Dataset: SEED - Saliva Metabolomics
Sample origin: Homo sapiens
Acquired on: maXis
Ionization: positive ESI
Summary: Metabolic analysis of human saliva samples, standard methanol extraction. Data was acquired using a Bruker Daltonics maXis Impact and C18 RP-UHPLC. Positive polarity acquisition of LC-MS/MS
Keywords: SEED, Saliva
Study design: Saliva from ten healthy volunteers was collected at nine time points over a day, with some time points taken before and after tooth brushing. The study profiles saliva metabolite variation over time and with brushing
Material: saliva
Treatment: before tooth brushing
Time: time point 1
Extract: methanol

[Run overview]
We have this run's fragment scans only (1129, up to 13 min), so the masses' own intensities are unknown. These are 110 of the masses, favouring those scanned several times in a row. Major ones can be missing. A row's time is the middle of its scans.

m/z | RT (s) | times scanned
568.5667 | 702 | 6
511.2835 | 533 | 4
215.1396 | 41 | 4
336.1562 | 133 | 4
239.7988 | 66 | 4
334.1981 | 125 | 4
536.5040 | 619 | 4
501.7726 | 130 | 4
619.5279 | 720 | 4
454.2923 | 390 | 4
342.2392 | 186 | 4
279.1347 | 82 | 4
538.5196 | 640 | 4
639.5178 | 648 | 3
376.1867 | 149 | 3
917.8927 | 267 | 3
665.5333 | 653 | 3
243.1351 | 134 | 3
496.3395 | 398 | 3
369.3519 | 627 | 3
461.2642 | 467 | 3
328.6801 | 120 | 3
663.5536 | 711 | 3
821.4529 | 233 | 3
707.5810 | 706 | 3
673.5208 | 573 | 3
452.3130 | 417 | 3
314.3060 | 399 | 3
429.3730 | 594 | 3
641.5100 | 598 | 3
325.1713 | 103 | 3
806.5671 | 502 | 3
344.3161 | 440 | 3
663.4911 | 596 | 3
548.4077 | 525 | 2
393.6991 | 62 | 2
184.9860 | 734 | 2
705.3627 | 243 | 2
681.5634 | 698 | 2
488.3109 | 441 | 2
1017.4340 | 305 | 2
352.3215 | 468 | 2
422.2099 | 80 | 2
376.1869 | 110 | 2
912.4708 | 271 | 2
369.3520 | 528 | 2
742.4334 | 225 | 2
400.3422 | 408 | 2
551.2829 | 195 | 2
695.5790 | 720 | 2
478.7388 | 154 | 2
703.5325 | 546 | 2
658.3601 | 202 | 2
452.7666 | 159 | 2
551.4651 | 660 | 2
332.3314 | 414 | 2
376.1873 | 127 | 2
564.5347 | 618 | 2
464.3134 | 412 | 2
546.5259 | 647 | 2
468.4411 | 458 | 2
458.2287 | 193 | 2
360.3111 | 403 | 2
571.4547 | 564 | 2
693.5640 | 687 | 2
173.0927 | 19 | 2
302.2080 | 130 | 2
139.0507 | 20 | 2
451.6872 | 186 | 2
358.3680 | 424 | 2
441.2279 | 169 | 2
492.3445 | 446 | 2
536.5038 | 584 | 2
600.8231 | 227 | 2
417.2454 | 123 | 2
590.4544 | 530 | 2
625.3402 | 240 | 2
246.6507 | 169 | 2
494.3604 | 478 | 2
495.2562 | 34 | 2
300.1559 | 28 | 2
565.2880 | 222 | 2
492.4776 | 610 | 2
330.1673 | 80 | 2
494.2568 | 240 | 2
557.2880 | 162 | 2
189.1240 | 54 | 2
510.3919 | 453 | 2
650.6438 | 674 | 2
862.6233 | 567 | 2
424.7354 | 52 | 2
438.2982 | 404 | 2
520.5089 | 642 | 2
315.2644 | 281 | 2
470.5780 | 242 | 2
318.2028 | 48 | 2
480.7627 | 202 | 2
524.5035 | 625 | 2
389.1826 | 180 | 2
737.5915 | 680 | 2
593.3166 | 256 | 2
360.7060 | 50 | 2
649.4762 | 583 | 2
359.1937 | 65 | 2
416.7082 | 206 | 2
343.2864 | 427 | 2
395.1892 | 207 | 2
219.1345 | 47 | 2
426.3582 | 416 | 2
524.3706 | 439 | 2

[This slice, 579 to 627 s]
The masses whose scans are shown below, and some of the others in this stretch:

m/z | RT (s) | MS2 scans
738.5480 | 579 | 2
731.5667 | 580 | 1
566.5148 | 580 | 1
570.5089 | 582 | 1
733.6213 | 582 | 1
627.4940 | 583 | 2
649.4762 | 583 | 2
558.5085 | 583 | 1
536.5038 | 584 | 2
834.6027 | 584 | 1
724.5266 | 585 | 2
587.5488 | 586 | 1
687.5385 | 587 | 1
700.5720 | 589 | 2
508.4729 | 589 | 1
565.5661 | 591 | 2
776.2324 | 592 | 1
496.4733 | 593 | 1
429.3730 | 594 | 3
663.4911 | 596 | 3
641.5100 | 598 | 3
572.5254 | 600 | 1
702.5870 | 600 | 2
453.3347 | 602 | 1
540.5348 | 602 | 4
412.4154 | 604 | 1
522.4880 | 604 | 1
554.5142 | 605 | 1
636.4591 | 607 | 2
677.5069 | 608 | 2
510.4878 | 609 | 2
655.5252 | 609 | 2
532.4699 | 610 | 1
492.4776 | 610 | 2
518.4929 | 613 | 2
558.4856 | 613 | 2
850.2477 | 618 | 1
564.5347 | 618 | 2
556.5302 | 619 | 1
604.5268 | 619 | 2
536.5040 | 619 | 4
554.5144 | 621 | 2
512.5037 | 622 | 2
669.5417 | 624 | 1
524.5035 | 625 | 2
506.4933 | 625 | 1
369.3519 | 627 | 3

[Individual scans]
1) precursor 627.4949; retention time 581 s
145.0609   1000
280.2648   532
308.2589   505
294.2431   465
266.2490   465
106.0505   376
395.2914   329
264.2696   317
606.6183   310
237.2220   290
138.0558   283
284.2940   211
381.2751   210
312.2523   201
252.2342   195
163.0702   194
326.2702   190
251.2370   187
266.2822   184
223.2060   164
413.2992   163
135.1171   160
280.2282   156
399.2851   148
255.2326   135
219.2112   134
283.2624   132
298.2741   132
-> [M+H]+ of C35H66N2O7; a weak lead is CCCCCCCCCCCCCCCCCC(=O)OC(CCCCC)CCCCCC(=O)NCC(=O)NC(CO)C(=O)O or something close to it. (p = 0.52).
Peaks: 106.0505: C3H8NO3+ | 135.1171: C10H15+ | 138.0558: C7H8NO2+ | 145.0609: C5H9N2O3+ | 219.2112: C16H27+ | 223.2060: C15H27O+ | 237.2220: C16H29O+ | 251.2370: C17H31O+ | 252.2342: C16H30NO+ | 255.2326: C16H31O2+ | 264.2696: C18H34N+ | 266.2490: C17H32NO+ | 280.2282: C17H30NO2+ | 280.2648: C18H34NO+ | 283.2624: C18H35O2+ | 284.2940: C18H38NO+ | 294.2431: C18H32NO2+ | 298.2741: C18H36NO2+ | 308.2589: C19H34NO2+ | 326.2702: C19H36NO3+ | 381.2751: C21H37N2O4+ | 395.2914: C22H39N2O4+ | 399.2851: C21H39N2O5+

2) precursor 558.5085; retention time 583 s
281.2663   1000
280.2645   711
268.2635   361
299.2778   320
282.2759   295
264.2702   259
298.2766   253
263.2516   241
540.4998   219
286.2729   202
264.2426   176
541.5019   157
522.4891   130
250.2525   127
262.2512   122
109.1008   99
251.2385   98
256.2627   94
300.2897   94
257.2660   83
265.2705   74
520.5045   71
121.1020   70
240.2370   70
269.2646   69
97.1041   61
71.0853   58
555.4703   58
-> Ion formula C33H68NO5+; adduct and structure open.

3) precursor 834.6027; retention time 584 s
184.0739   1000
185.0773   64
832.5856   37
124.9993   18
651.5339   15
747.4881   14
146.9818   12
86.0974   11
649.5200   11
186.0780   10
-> Lipid: PC 40:6 (C48H84NO8P, [M+H]+). Sum composition; the individual chains are not resolved.
Peaks: 184.0739: C5H15NO4P+

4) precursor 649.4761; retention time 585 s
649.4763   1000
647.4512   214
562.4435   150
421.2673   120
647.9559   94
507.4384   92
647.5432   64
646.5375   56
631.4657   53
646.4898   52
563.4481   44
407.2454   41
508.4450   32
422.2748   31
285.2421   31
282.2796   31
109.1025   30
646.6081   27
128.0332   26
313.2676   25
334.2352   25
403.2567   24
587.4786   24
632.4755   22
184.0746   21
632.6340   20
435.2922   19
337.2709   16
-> Appears at about the same time as scan 1, and the two masses fit one molecule, C35H66N2O7, as [M+H]+ there and [M+Na]+ here. The ion is then C35H66N2NaO7+.
Peaks: 109.1025: C8H13+ | 282.2796: C18H36NO+ | 285.2421: C17H33O3+ | 334.2352: C18H33NNaO3+ | 403.2567: C21H36N2NaO4+ | 421.2673: C21H38N2NaO5+ | 562.4435: C32H61NNaO5+ | 587.4786: C34H64N2NaO4+ | 631.4657: C35H64N2NaO6+ | 632.4755: C35H65N2NaO6+• | 649.4763: C35H66N2NaO7+ precursor
Chance of each structure for C35H66N2O7 [M+Na]+: CCCCCCCCCCCCCCC(=O)OC(CCCCCCC)CCCCCCC(=O)NCC(=O)NC(CO)C(=O)O 0.08 | CC(C)CCCCCCCCCCCC(=O)OC(CCCCCCCCCC(C)C)CC(=O)NCC(=O)NC(CO)C(=O)O (in silico) 0.06 | NAGlySer 14:0/16:0, CCCCCCCCCCCCCC(=O)OC(CCCCCCCC)CCCCCCC(=O)NCC(=O)NC(CO)C(=O)O 0.06 | CC(C)CCCCCCCCCCC(=O)OC(CCCCCCCCCCC(C)C)CC(=O)NCC(=O)NC(CO)C(=O)O (in silico) 0.04 | none of these 0.76

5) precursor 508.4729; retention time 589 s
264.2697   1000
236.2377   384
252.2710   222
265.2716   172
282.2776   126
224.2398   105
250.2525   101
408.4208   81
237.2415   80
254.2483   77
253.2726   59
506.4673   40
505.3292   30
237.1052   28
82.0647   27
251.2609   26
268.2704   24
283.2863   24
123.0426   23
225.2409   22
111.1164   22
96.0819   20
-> Fragments are those of a ceramide. Mass fits Cer 32:2;O2, C32H61NO3, as [M+H]+.
Peaks: 236.2377: C16H30N+ | 250.2525: C17H32N+ | 254.2483: C16H32NO+ | 264.2697: C18H34N+ | 408.4208: C27H54NO+

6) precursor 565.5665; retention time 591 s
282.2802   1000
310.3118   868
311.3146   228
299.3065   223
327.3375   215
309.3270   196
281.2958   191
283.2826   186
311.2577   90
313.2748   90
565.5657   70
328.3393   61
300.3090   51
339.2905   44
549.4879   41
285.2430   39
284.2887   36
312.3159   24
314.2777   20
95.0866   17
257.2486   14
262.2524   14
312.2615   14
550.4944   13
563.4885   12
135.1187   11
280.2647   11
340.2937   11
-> Likely N-[2-(hexadecanoylamino)ethyl]octadecanamide, CCCCCCCCCCCCCCCCCC(=O)NCCNC(=O)CCCCCCCCCCCCCCC or a close isomer (C36H72N2O2, [M+H]+). (p = 0.73).
Peaks: 281.2958: C18H37N2+ | 282.2802: C18H36NO+ | 299.3065: C18H39N2O+ | 309.3270: C20H41N2+ | 310.3118: C20H40NO+ | 327.3375: C20H43N2O+ | 565.5657: C36H73N2O2+ precursor

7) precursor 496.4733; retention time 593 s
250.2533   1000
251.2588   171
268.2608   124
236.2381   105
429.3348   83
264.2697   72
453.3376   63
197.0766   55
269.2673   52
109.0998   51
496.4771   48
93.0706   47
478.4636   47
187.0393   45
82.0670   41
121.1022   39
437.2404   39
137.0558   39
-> Tentatively the lipid Cer 31:1;O2 (C31H61NO3, [M+H]+). (p = 0.52).
Peaks: 93.0706: C7H9+ | 236.2381: C16H30N+ | 250.2533: C17H32N+ | 264.2697: C18H34N+ | 478.4636: C31H60NO2+ | 496.4771: C31H62NO3+ precursor

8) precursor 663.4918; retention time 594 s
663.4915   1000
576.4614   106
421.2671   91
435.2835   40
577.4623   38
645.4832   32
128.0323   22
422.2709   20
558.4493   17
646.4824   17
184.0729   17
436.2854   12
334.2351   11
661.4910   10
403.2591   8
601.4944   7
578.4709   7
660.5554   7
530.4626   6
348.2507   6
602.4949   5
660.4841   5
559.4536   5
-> [M+Na]+ of C36H68N2O7; a weak lead is Topostin D (D640), CCCCCCCCCCCCCC(CC(=O)NCC(=O)NC(CO)C(=O)O)OC(=O)CCCCCCCCCCCC(C)C or something close to it. (p = 0.52).
Peaks: 128.0323: C3H7NNaO3+ | 334.2351: C18H33NNaO3+ | 348.2507: C19H35NNaO3+ | 403.2591: C21H36N2NaO4+ | 421.2671: C21H38N2NaO5+ | 435.2835: C22H40N2NaO5+ | 558.4493: C33H61NNaO4+ | 601.4944: C35H66N2NaO4+ | 645.4832: C36H66N2NaO6+ | 663.4915: C36H68N2NaO7+ precursor

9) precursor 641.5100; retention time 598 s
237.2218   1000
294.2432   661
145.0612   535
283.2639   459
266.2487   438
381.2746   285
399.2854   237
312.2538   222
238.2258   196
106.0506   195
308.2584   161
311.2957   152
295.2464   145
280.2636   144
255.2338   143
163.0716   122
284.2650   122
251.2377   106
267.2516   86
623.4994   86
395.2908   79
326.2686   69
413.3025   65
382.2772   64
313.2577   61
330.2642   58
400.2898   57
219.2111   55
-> Elutes with scan 8, and the two masses fit one molecule, C36H68N2O7, as [M+Na]+ there and [M+H]+ here. That would make the ion C36H69N2O7+.
Peaks: 106.0506: C3H8NO3+ | 145.0612: C5H9N2O3+ | 163.0716: C5H11N2O4+ | 219.2111: C16H27+ | 237.2218: C16H29O+ | 251.2377: C17H31O+ | 255.2338: C16H31O2+ | 266.2487: C17H32NO+ | 280.2636: C18H34NO+ | 283.2639: C18H35O2+ | 294.2432: C18H32NO2+ | 308.2584: C19H34NO2+ | 311.2957: C20H39O2+ | 312.2538: C18H34NO3+ | 326.2686: C19H36NO3+ | 330.2642: C18H36NO4+ | 381.2746: C21H37N2O4+ | 395.2908: C22H39N2O4+ | 399.2854: C21H39N2O5+ | 413.3025: C22H41N2O5+ | 623.4994: C36H67N2O6+
Chance of each structure for C36H68N2O7 [M+H]+: CCCCCCCCCCCCCC(=O)OC(CCCCCCCC)CCCCCCCC(=O)NCC(=O)NC(CO)C(=O)O 0.10 | NAGlySer 15:0/16:0, CCCCCCCCCCCCCCC(=O)OC(CCCCCCCC)CCCCCCC(=O)NCC(=O)NC(CO)C(=O)O 0.08 | CC(C)CCCCCCCCCCCC(=O)OC(CCCCCCCCCCC(C)C)CC(=O)NCC(=O)NC(CO)C(=O)O 0.07 | Topostin D (D640), CCCCCCCCCCCCCC(CC(=O)NCC(=O)NC(CO)C(=O)O)OC(=O)CCCCCCCCCCCC(C)C 0.04 | none of these 0.71

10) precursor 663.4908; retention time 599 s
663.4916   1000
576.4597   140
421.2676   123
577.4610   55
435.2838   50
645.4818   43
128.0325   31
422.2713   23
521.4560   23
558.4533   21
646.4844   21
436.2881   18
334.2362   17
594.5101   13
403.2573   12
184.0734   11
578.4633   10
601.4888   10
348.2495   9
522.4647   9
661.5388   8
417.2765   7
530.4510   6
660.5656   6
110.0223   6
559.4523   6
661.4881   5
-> Ion formula C36H68N2NaO7+; adduct and structure open. (p = 1.00). Class: Carboxylic acids and derivatives.
Peaks: 128.0325: C3H7NNaO3+ | 334.2362: C18H33NNaO3+ | 403.2573: C21H36N2NaO4+ | 421.2676: C21H38N2NaO5+ | 435.2838: C22H40N2NaO5+ | 522.4647: C34H61NNaO+ | 576.4597: C33H63NNaO5+ | 594.5101: C36H68NO5+ | 645.4818: C36H66N2NaO6+

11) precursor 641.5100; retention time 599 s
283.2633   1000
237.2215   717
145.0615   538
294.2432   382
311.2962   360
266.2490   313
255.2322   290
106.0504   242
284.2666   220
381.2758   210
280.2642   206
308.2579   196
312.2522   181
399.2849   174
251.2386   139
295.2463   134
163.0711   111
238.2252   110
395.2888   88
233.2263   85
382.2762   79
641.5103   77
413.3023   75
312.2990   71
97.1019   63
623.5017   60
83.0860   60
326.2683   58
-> Appears at about the same time as scan 8, and together they fit one molecule, C36H68N2O7, as [M+Na]+ there and [M+H]+ here. So this ion is probably C36H69N2O7+.
Peaks: 83.0860: C6H11+ | 97.1019: C7H13+ | 106.0504: C3H8NO3+ | 145.0615: C5H9N2O3+ | 163.0711: C5H11N2O4+ | 233.2263: C17H29+ | 237.2215: C16H29O+ | 251.2386: C17H31O+ | 255.2322: C16H31O2+ | 266.2490: C17H32NO+ | 280.2642: C18H34NO+ | 283.2633: C18H35O2+ | 294.2432: C18H32NO2+ | 308.2579: C19H34NO2+ | 311.2962: C20H39O2+ | 326.2683: C19H36NO3+ | 381.2758: C21H37N2O4+ | 399.2849: C21H39N2O5+ | 413.3023: C22H41N2O5+ | 623.5017: C36H67N2O6+ | 641.5103: C36H69N2O7+ precursor
Chance of each structure for C36H68N2O7 [M+H]+: CCCCCCCCCCCCCC(=O)OC(CCCCCCCC)CCCCCCCC(=O)NCC(=O)NC(CO)C(=O)O 0.10 | NAGlySer 15:0/16:0, CCCCCCCCCCCCCCC(=O)OC(CCCCCCCC)CCCCCCC(=O)NCC(=O)NC(CO)C(=O)O 0.08 | CC(C)CCCCCCCCCCCC(=O)OC(CCCCCCCCCCC(C)C)CC(=O)NCC(=O)NC(CO)C(=O)O 0.07 | Topostin D (D640), CCCCCCCCCCCCCC(CC(=O)NCC(=O)NC(CO)C(=O)O)OC(=O)CCCCCCCCCCCC(C)C 0.04 | none of these 0.71

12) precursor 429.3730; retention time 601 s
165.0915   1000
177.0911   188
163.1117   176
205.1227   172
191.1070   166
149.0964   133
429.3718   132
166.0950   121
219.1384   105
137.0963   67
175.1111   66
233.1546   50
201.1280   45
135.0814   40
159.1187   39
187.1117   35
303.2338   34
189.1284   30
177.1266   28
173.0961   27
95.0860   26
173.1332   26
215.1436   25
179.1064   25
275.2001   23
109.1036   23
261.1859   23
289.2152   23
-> Likely formula C29H48O2 ([M+H]+, ion C29H49O2+). (p = 0.73).
Peaks: 135.0814: C9H11O+ | 137.0963: C9H13O+ | 149.0964: C10H13O+ | 163.1117: C11H15O+ | 165.0915: C10H13O2+ | 177.0911: C11H13O2+ | 191.1070: C12H15O2+ | 201.1280: C14H17O+ | 205.1227: C13H17O2+ | 219.1384: C14H19O2+ | 233.1546: C15H21O2+ | 429.3718: C29H49O2+ precursor

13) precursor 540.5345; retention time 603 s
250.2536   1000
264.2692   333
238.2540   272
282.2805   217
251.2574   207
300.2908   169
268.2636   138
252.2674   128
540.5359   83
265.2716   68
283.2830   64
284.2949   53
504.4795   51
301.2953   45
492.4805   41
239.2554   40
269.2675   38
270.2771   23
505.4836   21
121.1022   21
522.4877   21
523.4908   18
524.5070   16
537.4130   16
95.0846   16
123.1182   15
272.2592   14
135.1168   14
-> Best ion formula, uncertain: C34H70NO3+. (p = 0.82).
Peaks: 238.2540: C16H32N+ | 250.2536: C17H32N+ | 264.2692: C18H34N+ | 268.2636: C17H34NO+ | 282.2805: C18H36NO+ | 284.2949: C18H38NO+ | 300.2908: C18H38NO2+ | 492.4805: C32H62NO2+ | 540.5359: C34H70NO3+ precursor

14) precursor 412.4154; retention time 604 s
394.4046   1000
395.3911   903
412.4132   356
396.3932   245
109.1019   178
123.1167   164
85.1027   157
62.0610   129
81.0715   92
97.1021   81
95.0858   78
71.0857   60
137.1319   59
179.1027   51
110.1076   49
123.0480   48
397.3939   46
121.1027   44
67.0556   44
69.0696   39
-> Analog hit: Arachidoyl Ethanolamide | CCCCCCCCCCCCCCCCCCCC(=O)NCCO | [M+H]+ | delta +56.0626 | +C4H8. (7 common, 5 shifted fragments) Ion C26H54NO2+, neutral C26H53NO2. Suggests C4H8 more (longer chain). Treat the relationship as a lead only.
Peaks: 69.0696: C5H9+ | 71.0857: C5H11+ | 95.0858: C7H11+ | 97.1021: C7H13+ | 109.1019: C8H13+ | 123.1167: C9H15+ | 137.1319: C10H17+ | 394.4046: C26H52NO+ | 395.3911: C26H51O2+ | 412.4132: C26H54NO2+ precursor

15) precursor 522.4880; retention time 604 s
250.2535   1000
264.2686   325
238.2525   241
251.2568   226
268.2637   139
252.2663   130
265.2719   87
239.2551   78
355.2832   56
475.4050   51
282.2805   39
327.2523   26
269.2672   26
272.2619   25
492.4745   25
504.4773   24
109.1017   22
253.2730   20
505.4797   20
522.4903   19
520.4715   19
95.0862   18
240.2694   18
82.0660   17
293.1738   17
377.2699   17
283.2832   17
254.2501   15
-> ceramide; Cer 33:2;O2; C33H63NO3; [M+H]+.
Peaks: 238.2525: C16H32N+ | 250.2535: C17H32N+ | 264.2686: C18H34N+ | 268.2637: C17H34NO+ | 522.4903: C33H64NO3+ precursor

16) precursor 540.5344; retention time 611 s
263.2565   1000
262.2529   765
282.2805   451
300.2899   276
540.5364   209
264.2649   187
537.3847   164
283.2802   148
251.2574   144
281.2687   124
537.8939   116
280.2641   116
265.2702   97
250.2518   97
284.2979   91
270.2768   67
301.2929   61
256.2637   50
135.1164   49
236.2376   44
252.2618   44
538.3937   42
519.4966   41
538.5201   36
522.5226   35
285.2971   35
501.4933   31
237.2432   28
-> Best ion formula, uncertain: C34H70NO3+.

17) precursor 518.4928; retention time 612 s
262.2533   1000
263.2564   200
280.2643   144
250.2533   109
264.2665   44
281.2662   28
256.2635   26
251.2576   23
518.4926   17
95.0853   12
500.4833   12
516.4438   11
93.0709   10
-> Ion formula C34H64NO2+; adduct and structure open. (p = 1.00).
Peaks: 250.2533: C17H32N+ | 262.2533: C18H32N+ | 280.2643: C18H34NO+ | 518.4926: C34H64NO2+ precursor

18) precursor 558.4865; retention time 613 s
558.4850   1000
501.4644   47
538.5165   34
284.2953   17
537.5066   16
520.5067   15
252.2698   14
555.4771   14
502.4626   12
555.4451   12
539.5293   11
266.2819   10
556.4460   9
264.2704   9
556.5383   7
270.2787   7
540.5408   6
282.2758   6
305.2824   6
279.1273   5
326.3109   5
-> Ion formula C34H65NNaO3+; adduct and structure open. Another ion of the same compound would help confirm this.

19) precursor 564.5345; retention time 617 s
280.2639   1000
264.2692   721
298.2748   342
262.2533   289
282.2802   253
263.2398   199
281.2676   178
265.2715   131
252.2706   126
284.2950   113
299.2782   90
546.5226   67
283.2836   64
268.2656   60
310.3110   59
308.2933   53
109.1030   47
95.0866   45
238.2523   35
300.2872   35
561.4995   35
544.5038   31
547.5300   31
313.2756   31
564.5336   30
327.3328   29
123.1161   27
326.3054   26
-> Fragments are those of a ceramide. Mass fits Cer 36:2;O2, C36H69NO3, as [M+H]+.
Peaks: 95.0866: C7H11+ | 252.2706: C17H34N+ | 262.2533: C18H32N+ | 264.2692: C18H34N+ | 268.2656: C17H34NO+ | 280.2639: C18H34NO+ | 282.2802: C18H36NO+ | 284.2950: C18H38NO+ | 298.2748: C18H36NO2+ | 310.3110: C20H40NO+ | 564.5336: C36H70NO3+ precursor

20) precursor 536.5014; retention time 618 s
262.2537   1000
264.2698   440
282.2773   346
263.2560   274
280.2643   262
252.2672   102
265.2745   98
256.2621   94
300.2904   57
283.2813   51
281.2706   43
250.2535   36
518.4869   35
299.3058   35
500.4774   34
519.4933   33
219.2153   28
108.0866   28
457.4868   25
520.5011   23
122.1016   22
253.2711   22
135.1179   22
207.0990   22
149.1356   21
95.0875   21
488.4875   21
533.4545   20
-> Best ion formula, uncertain: C34H66NO3+. Another ion of the same compound would help confirm this. (p = 0.79).
Peaks: 262.2537: C18H32N+ | 264.2698: C18H34N+ | 280.2643: C18H34NO+ | 300.2904: C18H38NO2+

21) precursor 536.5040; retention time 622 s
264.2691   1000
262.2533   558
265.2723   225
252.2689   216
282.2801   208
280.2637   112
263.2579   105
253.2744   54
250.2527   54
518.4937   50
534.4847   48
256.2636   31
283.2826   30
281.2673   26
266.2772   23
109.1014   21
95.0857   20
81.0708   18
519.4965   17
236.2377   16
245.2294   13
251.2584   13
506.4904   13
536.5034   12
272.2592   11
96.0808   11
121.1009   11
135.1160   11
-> [M+H]+ of Cer 34:2;O2, C34H65NO3 (rule-based lipid annotation). Sum composition; the individual chains are not resolved.
Peaks: 250.2527: C17H32N+ | 252.2689: C17H34N+ | 262.2533: C18H32N+ | 264.2691: C18H34N+ | 280.2637: C18H34NO+ | 282.2801: C18H36NO+ | 518.4937: C34H64NO2+ | 536.5034: C34H66NO3+ precursor

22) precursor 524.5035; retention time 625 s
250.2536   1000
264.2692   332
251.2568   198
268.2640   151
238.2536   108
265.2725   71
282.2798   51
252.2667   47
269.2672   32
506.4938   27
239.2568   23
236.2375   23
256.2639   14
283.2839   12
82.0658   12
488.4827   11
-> Cer 33:1;O2, C33H65NO3, [M+H]+; ceramide by its class-specific fragments. Only the total of carbons and double bonds is known.
Peaks: 238.2536: C16H32N+ | 250.2536: C17H32N+ | 264.2692: C18H34N+ | 268.2640: C17H34NO+ | 282.2798: C18H36NO+

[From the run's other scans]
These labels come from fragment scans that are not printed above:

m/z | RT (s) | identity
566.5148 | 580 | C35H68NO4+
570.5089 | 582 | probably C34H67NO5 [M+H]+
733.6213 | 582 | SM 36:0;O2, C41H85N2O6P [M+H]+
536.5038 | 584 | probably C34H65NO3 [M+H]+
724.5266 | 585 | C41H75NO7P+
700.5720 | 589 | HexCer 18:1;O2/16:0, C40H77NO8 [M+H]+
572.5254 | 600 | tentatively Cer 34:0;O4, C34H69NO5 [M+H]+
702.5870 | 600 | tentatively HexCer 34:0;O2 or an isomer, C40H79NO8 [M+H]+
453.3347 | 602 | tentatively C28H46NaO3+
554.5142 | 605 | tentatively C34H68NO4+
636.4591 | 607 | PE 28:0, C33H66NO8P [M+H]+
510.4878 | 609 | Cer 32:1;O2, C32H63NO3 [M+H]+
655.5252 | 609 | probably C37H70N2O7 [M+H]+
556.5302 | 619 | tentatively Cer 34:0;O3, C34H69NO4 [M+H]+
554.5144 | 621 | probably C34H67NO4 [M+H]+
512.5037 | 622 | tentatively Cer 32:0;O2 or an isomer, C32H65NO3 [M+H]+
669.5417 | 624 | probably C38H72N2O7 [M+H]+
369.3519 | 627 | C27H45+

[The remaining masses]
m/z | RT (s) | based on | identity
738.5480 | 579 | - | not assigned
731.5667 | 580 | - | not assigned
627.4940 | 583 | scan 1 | tentatively CCCCCCCCCCCCCCCCCC(=O)OC(CCCCC)CCCCCC(=O)NCC(=O)NC(CO)C(=O)O or an isomer, C35H66N2O7 [M+H]+
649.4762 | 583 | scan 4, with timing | probably [M+Na]+ of the molecule that gives 627.4940 (C35H66N2O7)
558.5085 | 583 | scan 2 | probably C33H68NO5+
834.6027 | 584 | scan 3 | PC 40:6, C48H84NO8P [M+H]+
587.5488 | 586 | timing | probably [M+Na]+ of the molecule that gives 565.5661 (likely N-[2-(hexadecanoylamino)ethyl]octadecanamide or an isomer), usually a lab contaminant
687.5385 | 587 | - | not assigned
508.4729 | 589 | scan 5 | Cer 32:2;O2, C32H61NO3 [M+H]+
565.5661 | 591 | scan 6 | likely N-[2-(hexadecanoylamino)ethyl]octadecanamide or an isomer, C36H72N2O2 [M+H]+, usually a lab contaminant
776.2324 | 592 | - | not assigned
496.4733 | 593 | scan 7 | tentatively Cer 31:1;O2, C31H61NO3 [M+H]+
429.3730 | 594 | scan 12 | probably C29H48O2 [M+H]+
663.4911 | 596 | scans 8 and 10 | tentatively Topostin D (D640) or an isomer, C36H68N2O7 [M+Na]+
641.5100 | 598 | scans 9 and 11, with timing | probably [M+H]+ of the molecule that gives 663.4911 (tentatively Topostin D (D640) or an isomer)
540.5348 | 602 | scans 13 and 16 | tentatively C34H70NO3+
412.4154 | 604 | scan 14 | probably C26H53NO2 [M+H]+
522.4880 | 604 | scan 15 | Cer 33:2;O2, C33H63NO3 [M+H]+
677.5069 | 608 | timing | probably [M+Na]+ of the molecule that gives 655.5252 (C37H70N2O7)
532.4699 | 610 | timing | probably [M+Na]+ of the molecule that gives 510.4878 (Cer 32:1;O2)
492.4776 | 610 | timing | probably [M+H-H2O]+ of the molecule that gives 510.4878 (Cer 32:1;O2)
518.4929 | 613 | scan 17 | C34H64NO2+
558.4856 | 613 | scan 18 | probably C34H65NNaO3+
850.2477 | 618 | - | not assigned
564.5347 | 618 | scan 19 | Cer 36:2;O2, C36H69NO3 [M+H]+
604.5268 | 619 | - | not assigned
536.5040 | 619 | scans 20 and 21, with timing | Cer 34:2;O2, C34H65NO3 [M+H]+, though it may just be [M+H-H2O]+ of the molecule that gives 554.5144 (C34H67NO4)
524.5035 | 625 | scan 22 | Cer 33:1;O2, C33H65NO3 [M+H]+
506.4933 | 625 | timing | probably [M+H-H2O]+ of the molecule that gives 524.5035 (Cer 33:1;O2)

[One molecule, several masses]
- At 583 s, 2 masses probably come from one molecule, tentatively CCCCCCCCCCCCCCCCCC(=O)OC(CCCCC)CCCCCC(=O)NCC(=O)NC(CO)C(=O)O or an isomer (C35H66N2O7): 627.4940 [M+H]+ and 649.4762 [M+Na]+.
- At 591 s, 2 masses probably come from one molecule, likely N-[2-(hexadecanoylamino)ethyl]octadecanamide or an isomer (C36H72N2O2), usually a lab contaminant: 565.5661 [M+H]+ and 587.5488 [M+Na]+.
- At 596 s, 2 masses probably come from one molecule, tentatively Topostin D (D640) or an isomer (C36H68N2O7): 663.4911 [M+Na]+ and 641.5100 [M+H]+.
- At 609 s, 3 masses probably come from one molecule, Cer 32:1;O2 (C32H63NO3): 510.4878 [M+H]+, 532.4699 [M+Na]+ and 492.4776 [M+H-H2O]+.
- At 609 s, 2 masses probably come from one molecule, C37H70N2O7: 655.5252 [M+H]+ and 677.5069 [M+Na]+.
- At 625 s, 2 masses probably come from one molecule, Cer 33:1;O2 (C33H65NO3): 524.5035 [M+H]+ and 506.4933 [M+H-H2O]+.